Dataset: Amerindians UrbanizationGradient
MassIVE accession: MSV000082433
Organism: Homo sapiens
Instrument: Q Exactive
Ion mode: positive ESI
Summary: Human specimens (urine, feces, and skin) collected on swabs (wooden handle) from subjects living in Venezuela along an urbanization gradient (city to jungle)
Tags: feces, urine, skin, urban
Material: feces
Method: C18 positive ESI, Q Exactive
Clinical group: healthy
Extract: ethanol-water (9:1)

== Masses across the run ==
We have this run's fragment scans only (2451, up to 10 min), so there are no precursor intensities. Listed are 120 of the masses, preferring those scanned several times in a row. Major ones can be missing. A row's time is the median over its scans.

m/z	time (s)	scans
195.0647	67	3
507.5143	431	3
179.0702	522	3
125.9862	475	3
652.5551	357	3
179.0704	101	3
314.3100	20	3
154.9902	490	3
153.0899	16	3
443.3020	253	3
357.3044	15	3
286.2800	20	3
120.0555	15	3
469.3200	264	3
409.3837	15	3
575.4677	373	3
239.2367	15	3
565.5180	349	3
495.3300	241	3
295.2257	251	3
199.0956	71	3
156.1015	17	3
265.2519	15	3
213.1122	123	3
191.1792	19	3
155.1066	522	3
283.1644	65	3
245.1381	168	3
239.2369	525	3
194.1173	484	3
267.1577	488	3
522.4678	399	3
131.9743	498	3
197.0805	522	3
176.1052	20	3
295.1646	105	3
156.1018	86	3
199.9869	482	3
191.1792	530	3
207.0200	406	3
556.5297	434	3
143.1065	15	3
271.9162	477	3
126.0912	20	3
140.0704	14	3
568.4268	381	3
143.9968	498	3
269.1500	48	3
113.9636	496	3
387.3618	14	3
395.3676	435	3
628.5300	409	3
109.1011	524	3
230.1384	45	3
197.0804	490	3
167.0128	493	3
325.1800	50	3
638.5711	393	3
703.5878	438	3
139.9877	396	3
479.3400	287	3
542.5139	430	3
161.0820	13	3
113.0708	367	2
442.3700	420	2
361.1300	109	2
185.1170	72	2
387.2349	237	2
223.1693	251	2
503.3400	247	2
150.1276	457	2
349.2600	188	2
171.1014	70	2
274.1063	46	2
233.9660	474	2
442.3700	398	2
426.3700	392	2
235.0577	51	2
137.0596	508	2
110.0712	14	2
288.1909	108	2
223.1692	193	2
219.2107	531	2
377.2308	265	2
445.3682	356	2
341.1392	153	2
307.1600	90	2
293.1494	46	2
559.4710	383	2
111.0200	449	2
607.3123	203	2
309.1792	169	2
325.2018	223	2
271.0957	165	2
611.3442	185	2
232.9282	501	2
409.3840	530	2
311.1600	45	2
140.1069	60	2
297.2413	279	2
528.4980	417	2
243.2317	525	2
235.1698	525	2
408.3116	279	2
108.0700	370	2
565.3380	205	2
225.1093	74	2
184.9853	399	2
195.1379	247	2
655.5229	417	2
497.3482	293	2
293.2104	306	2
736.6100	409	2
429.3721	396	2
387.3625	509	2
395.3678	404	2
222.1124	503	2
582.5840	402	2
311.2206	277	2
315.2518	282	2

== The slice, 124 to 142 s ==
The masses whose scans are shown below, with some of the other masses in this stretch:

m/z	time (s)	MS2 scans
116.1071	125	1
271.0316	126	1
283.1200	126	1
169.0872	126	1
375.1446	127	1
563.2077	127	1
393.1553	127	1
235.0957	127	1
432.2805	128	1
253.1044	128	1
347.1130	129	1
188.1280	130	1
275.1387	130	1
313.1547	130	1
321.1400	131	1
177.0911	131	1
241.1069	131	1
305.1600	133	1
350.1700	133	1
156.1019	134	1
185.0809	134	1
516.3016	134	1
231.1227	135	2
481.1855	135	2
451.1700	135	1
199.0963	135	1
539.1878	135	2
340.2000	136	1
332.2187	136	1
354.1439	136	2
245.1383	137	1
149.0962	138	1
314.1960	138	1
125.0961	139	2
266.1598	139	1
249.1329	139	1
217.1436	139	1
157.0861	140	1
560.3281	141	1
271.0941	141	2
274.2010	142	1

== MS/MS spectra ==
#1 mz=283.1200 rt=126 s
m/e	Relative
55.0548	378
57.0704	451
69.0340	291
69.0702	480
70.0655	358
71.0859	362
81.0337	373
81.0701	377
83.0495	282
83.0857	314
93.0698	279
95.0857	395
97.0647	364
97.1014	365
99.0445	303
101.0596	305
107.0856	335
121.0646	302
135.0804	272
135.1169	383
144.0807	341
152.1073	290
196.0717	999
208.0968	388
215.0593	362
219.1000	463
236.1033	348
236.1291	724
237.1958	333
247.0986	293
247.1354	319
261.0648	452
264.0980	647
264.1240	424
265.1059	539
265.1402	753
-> Losses from the precursor: 2 H2O to 247.0986. Small ions: 95.0857 C7H11+, 81.0701 C6H9+, 69.0702 C5H9+, 57.0704 C4H9+, 55.0548 C4H7+.

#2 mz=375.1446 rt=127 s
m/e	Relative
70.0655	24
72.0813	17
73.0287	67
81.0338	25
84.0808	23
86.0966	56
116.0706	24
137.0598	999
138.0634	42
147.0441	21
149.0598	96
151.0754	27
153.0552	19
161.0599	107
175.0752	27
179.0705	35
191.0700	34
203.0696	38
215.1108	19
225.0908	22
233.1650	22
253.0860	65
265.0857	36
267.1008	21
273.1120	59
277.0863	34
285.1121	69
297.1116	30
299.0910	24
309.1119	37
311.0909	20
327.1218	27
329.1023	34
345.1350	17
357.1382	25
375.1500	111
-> C20H23O7+; most likely C20H22O7 as [M+H]+. No structure assigned. (p = 0.74).
Ranked candidates:
- 0.38 COc1cc(C2Oc3c(OC)cc(C(=O)CCO)cc3C2CO)ccc1O as [M+H]+
- 0.04 COc1cc(C(O)C(CO)Oc2ccc(C(=O)CCO)cc2OC)ccc1O as [M+H-H2O]+
- 0.58 other

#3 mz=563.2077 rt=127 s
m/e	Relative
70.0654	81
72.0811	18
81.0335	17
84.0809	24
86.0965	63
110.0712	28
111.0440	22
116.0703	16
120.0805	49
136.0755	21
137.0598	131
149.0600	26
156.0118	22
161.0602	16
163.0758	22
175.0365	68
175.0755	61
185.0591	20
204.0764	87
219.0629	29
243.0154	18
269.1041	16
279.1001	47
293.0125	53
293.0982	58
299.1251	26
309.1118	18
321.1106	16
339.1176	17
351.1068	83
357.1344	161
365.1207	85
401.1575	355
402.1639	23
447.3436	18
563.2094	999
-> Losses from the precursor: C6H10O5 to 401.1575. Small ions: 120.0805 C8H10N+, 86.0965 C5H12N+, 84.0809 C5H10N+, 70.0654 C4H8N+.

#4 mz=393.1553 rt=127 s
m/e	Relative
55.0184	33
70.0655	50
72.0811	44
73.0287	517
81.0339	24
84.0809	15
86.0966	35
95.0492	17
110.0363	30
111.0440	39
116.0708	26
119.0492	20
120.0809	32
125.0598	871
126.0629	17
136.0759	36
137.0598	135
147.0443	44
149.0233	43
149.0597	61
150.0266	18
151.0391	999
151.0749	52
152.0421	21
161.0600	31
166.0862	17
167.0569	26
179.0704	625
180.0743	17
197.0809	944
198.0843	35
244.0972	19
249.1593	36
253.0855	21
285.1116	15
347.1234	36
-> Composition C20H25O8+; not identified further. (p = 1.00) Likely class: Organooxygen compounds.

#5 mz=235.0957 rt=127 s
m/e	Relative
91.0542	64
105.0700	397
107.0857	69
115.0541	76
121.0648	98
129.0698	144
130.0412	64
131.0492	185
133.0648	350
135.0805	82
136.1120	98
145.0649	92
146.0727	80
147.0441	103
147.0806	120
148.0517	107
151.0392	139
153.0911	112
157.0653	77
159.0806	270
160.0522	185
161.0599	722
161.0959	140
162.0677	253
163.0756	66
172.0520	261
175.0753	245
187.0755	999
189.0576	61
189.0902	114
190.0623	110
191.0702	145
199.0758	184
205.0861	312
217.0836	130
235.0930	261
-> Composition C13H15O4+; not identified further. (p = 1.00)

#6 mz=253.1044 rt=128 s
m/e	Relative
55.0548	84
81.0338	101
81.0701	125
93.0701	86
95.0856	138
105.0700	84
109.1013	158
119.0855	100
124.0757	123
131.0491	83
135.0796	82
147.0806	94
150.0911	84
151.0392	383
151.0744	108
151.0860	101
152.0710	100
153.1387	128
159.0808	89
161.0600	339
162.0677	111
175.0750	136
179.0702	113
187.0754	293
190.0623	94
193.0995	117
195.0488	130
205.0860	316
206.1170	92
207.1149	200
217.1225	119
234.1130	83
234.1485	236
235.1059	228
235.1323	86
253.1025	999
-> Small ions: 109.1013 C8H13+, 95.0856 C7H11+, 93.0701 C7H9+, 81.0701 C6H9+, 55.0548 C4H7+.

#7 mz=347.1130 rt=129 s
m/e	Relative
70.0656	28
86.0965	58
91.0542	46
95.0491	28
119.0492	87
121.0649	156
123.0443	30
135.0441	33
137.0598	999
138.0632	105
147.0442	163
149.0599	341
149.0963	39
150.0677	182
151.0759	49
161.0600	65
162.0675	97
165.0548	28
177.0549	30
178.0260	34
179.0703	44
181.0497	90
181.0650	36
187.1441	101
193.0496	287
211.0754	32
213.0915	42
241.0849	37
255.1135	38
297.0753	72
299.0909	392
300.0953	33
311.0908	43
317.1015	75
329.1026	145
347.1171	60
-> Composition C18H19O7+; not identified further. (p = 1.00).
Ranked candidates:
- 0.27 guaiacylglycerol-beta-vanillic acid ether, COc1cc(C(O)C(CO)Oc2ccc(C(=O)O)cc2OC)ccc1O as [M+H-H2O]+
- 0.05 COc1cc(C2Oc3cc(C=O)cc(OC)c3OC2CO)ccc1O as [M+H]+
- 0.05 COc1cc(C2Oc3c(OC)cc(C(=O)O)cc3C2CO)ccc1O as [M+H]+
- 0.63 other

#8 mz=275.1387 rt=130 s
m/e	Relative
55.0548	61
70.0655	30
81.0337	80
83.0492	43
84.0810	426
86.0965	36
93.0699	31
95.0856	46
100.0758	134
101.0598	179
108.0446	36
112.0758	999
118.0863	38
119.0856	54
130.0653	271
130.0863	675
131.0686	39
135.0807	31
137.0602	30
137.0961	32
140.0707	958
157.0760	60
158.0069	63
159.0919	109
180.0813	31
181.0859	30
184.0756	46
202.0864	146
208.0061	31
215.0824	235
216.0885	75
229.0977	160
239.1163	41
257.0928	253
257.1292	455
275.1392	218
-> C15H19N2O3+; most likely C15H18N2O3 as [M+H]+. No structure assigned. (p = 0.92).
Ranked candidates for C15H18N2O3 [M+H]+:
- 0.10 O=C(O)CCCCNCC(=O)c1c[nH]c2ccccc12 (in silico)
- 0.90 other

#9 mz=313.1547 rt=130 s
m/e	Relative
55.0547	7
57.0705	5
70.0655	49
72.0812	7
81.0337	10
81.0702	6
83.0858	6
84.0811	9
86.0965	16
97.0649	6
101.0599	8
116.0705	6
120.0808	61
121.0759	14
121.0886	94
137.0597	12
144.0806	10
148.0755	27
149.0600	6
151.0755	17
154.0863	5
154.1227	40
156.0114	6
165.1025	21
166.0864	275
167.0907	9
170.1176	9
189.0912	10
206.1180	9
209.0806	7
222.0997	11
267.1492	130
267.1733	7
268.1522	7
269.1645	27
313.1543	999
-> C18H21N2O3+; most likely C18H20N2O3 as [M+H]+. No structure assigned. (p = 0.97). Likely class: Carboxylic acids and derivatives.
Ranked candidates for C18H20N2O3 [M+H]+:
- 0.28 Phe-Phe, NC(Cc1ccccc1)C(=O)NC(Cc1ccccc1)C(=O)O
- 0.72 other

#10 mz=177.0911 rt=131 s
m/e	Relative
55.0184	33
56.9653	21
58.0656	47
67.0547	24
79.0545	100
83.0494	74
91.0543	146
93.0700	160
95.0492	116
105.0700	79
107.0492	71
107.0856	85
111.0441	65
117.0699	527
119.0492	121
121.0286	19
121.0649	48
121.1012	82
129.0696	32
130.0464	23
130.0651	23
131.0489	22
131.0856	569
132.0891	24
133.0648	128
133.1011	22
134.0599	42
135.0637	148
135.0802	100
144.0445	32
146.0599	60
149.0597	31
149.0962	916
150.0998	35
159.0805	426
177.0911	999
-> Composition C11H13O2+; not identified further. (p = 1.00)

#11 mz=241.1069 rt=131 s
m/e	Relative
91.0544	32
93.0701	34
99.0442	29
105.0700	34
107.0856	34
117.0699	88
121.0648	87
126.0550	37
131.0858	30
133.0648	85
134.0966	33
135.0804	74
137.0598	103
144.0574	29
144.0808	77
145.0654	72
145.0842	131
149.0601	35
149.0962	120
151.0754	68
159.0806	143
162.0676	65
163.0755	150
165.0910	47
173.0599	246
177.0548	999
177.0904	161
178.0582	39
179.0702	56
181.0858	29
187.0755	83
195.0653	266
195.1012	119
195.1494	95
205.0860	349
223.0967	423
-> C12H17O5+; most likely C12H16O5 as [M+H]+. No structure assigned. (p = 0.96)

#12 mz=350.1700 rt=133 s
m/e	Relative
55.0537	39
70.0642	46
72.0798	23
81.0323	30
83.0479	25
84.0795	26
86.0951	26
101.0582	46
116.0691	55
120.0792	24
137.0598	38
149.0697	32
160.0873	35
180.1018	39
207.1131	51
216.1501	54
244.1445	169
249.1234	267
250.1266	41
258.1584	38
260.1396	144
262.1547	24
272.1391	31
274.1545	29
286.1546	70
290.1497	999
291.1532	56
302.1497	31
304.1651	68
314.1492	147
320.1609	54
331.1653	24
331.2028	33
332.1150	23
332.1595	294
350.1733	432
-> C17H24N3O5+; most likely C17H23N3O5 as [M+H]+. No structure assigned. (p = 0.91).
Ranked candidates for C17H23N3O5 [M+H]+:
- 0.18 Ser-Phe-Pro, NC(CO)C(=O)NC(Cc1ccccc1)C(=O)N1CCCC1C(=O)O
- 0.06 Phe-Ser-Pro, NC(Cc1ccccc1)C(=O)NC(CO)C(=O)N1CCCC1C(=O)O
- 0.76 other

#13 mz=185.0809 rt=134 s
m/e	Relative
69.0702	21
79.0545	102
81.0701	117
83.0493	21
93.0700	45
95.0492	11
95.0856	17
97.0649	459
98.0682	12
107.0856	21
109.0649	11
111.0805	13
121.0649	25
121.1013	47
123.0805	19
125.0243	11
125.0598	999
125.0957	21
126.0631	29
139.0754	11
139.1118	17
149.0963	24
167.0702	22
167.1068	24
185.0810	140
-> Composition C9H13O4+; not identified further. (p = 1.00)

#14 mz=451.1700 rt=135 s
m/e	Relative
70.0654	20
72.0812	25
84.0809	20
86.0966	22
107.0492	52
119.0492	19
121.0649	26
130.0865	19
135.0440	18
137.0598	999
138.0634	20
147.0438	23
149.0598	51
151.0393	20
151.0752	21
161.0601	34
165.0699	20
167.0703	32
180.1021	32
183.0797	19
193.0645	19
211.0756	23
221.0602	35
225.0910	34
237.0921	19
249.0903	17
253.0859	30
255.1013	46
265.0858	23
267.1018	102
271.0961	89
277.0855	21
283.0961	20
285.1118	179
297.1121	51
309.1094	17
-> Candidate ion formulas, none certain: C21H27N2O9+ 0.18.

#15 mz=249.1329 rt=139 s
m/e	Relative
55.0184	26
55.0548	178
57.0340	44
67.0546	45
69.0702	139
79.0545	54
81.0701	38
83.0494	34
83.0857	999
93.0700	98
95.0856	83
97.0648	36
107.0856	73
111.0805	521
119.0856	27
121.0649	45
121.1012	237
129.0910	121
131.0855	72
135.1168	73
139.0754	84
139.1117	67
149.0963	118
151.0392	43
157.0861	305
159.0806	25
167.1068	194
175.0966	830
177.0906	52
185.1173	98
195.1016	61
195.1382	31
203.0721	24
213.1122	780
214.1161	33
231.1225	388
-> Tentatively the lipid MG 8:1;O2 (C11H20O6, [M+H]+). (p = 0.57)

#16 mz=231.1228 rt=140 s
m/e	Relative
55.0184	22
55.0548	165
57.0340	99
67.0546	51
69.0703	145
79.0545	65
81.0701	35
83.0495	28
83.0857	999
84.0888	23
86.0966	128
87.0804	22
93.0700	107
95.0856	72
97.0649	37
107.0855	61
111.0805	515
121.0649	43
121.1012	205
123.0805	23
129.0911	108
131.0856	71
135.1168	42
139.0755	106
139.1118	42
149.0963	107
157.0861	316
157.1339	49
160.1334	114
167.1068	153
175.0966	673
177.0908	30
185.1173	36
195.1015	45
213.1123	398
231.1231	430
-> Appears at about the same time as scan 15, and together they fit one molecule, C11H20O6, as [M+H]+ there and [M+H-H2O]+ here. From this scan alone: Losses from the precursor: H2O to 213.1123, CH2O2 + H2O to 167.1068, C6H10O5 to 69.0703. Small ions: 93.0700 C7H9+, 86.0966 C5H12N+, 83.0857 C6H11+, 69.0703 C5H9+, 55.0548 C4H7+.

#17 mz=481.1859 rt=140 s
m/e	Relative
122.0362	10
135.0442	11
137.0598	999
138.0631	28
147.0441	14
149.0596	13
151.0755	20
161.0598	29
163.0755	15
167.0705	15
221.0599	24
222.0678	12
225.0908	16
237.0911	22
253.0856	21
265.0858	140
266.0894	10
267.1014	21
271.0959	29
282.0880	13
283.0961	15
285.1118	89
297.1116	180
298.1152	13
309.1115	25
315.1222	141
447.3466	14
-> Ion formula probably C27H29O8+. (p = 0.86)

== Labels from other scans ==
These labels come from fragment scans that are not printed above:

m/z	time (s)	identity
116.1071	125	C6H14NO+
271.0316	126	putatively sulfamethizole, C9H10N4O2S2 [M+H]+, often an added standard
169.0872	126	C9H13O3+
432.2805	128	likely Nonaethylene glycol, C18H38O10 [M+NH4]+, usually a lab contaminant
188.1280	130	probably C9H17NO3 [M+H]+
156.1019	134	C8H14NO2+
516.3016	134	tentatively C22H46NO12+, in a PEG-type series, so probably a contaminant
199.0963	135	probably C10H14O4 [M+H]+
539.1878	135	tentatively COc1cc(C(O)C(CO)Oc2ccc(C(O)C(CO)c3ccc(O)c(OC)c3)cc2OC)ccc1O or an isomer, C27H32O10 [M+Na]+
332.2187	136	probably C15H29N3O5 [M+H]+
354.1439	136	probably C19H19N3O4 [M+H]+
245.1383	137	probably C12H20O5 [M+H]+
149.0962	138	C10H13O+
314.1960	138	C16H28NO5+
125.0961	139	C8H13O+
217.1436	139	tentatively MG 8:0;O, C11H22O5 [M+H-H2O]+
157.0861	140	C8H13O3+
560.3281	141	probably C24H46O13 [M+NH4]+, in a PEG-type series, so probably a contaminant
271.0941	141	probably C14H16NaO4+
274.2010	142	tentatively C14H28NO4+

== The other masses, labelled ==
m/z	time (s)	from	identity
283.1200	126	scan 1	unknown
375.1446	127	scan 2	probably C20H22O7 [M+H]+
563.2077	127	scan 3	unknown
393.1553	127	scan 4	C20H25O8+
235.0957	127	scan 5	C13H15O4+
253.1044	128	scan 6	unknown
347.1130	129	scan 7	C18H19O7+
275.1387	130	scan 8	probably C15H18N2O3 [M+H]+
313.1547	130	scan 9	probably C18H20N2O3 [M+H]+
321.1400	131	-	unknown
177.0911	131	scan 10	C11H13O2+
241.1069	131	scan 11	probably C12H16O5 [M+H]+
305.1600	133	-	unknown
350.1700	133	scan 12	probably C17H23N3O5 [M+H]+
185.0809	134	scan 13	C9H13O4+
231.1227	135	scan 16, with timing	probably [M+H-H2O]+ of the molecule that gives 249.1329 (tentatively MG 8:1;O2)
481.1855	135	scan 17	tentatively C27H29O8+
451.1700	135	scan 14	unknown
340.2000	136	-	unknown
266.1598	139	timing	probably [M+NH4]+ of the molecule that gives 249.1329 (tentatively MG 8:1;O2)
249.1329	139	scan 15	tentatively MG 8:1;O2, C11H20O6 [M+H]+

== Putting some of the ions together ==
- At 139 s, 3 masses probably come from one molecule, tentatively MG 8:1;O2 (C11H20O6): 249.1329 [M+H]+, 266.1598 [M+NH4]+ and 231.1227 [M+H-H2O]+.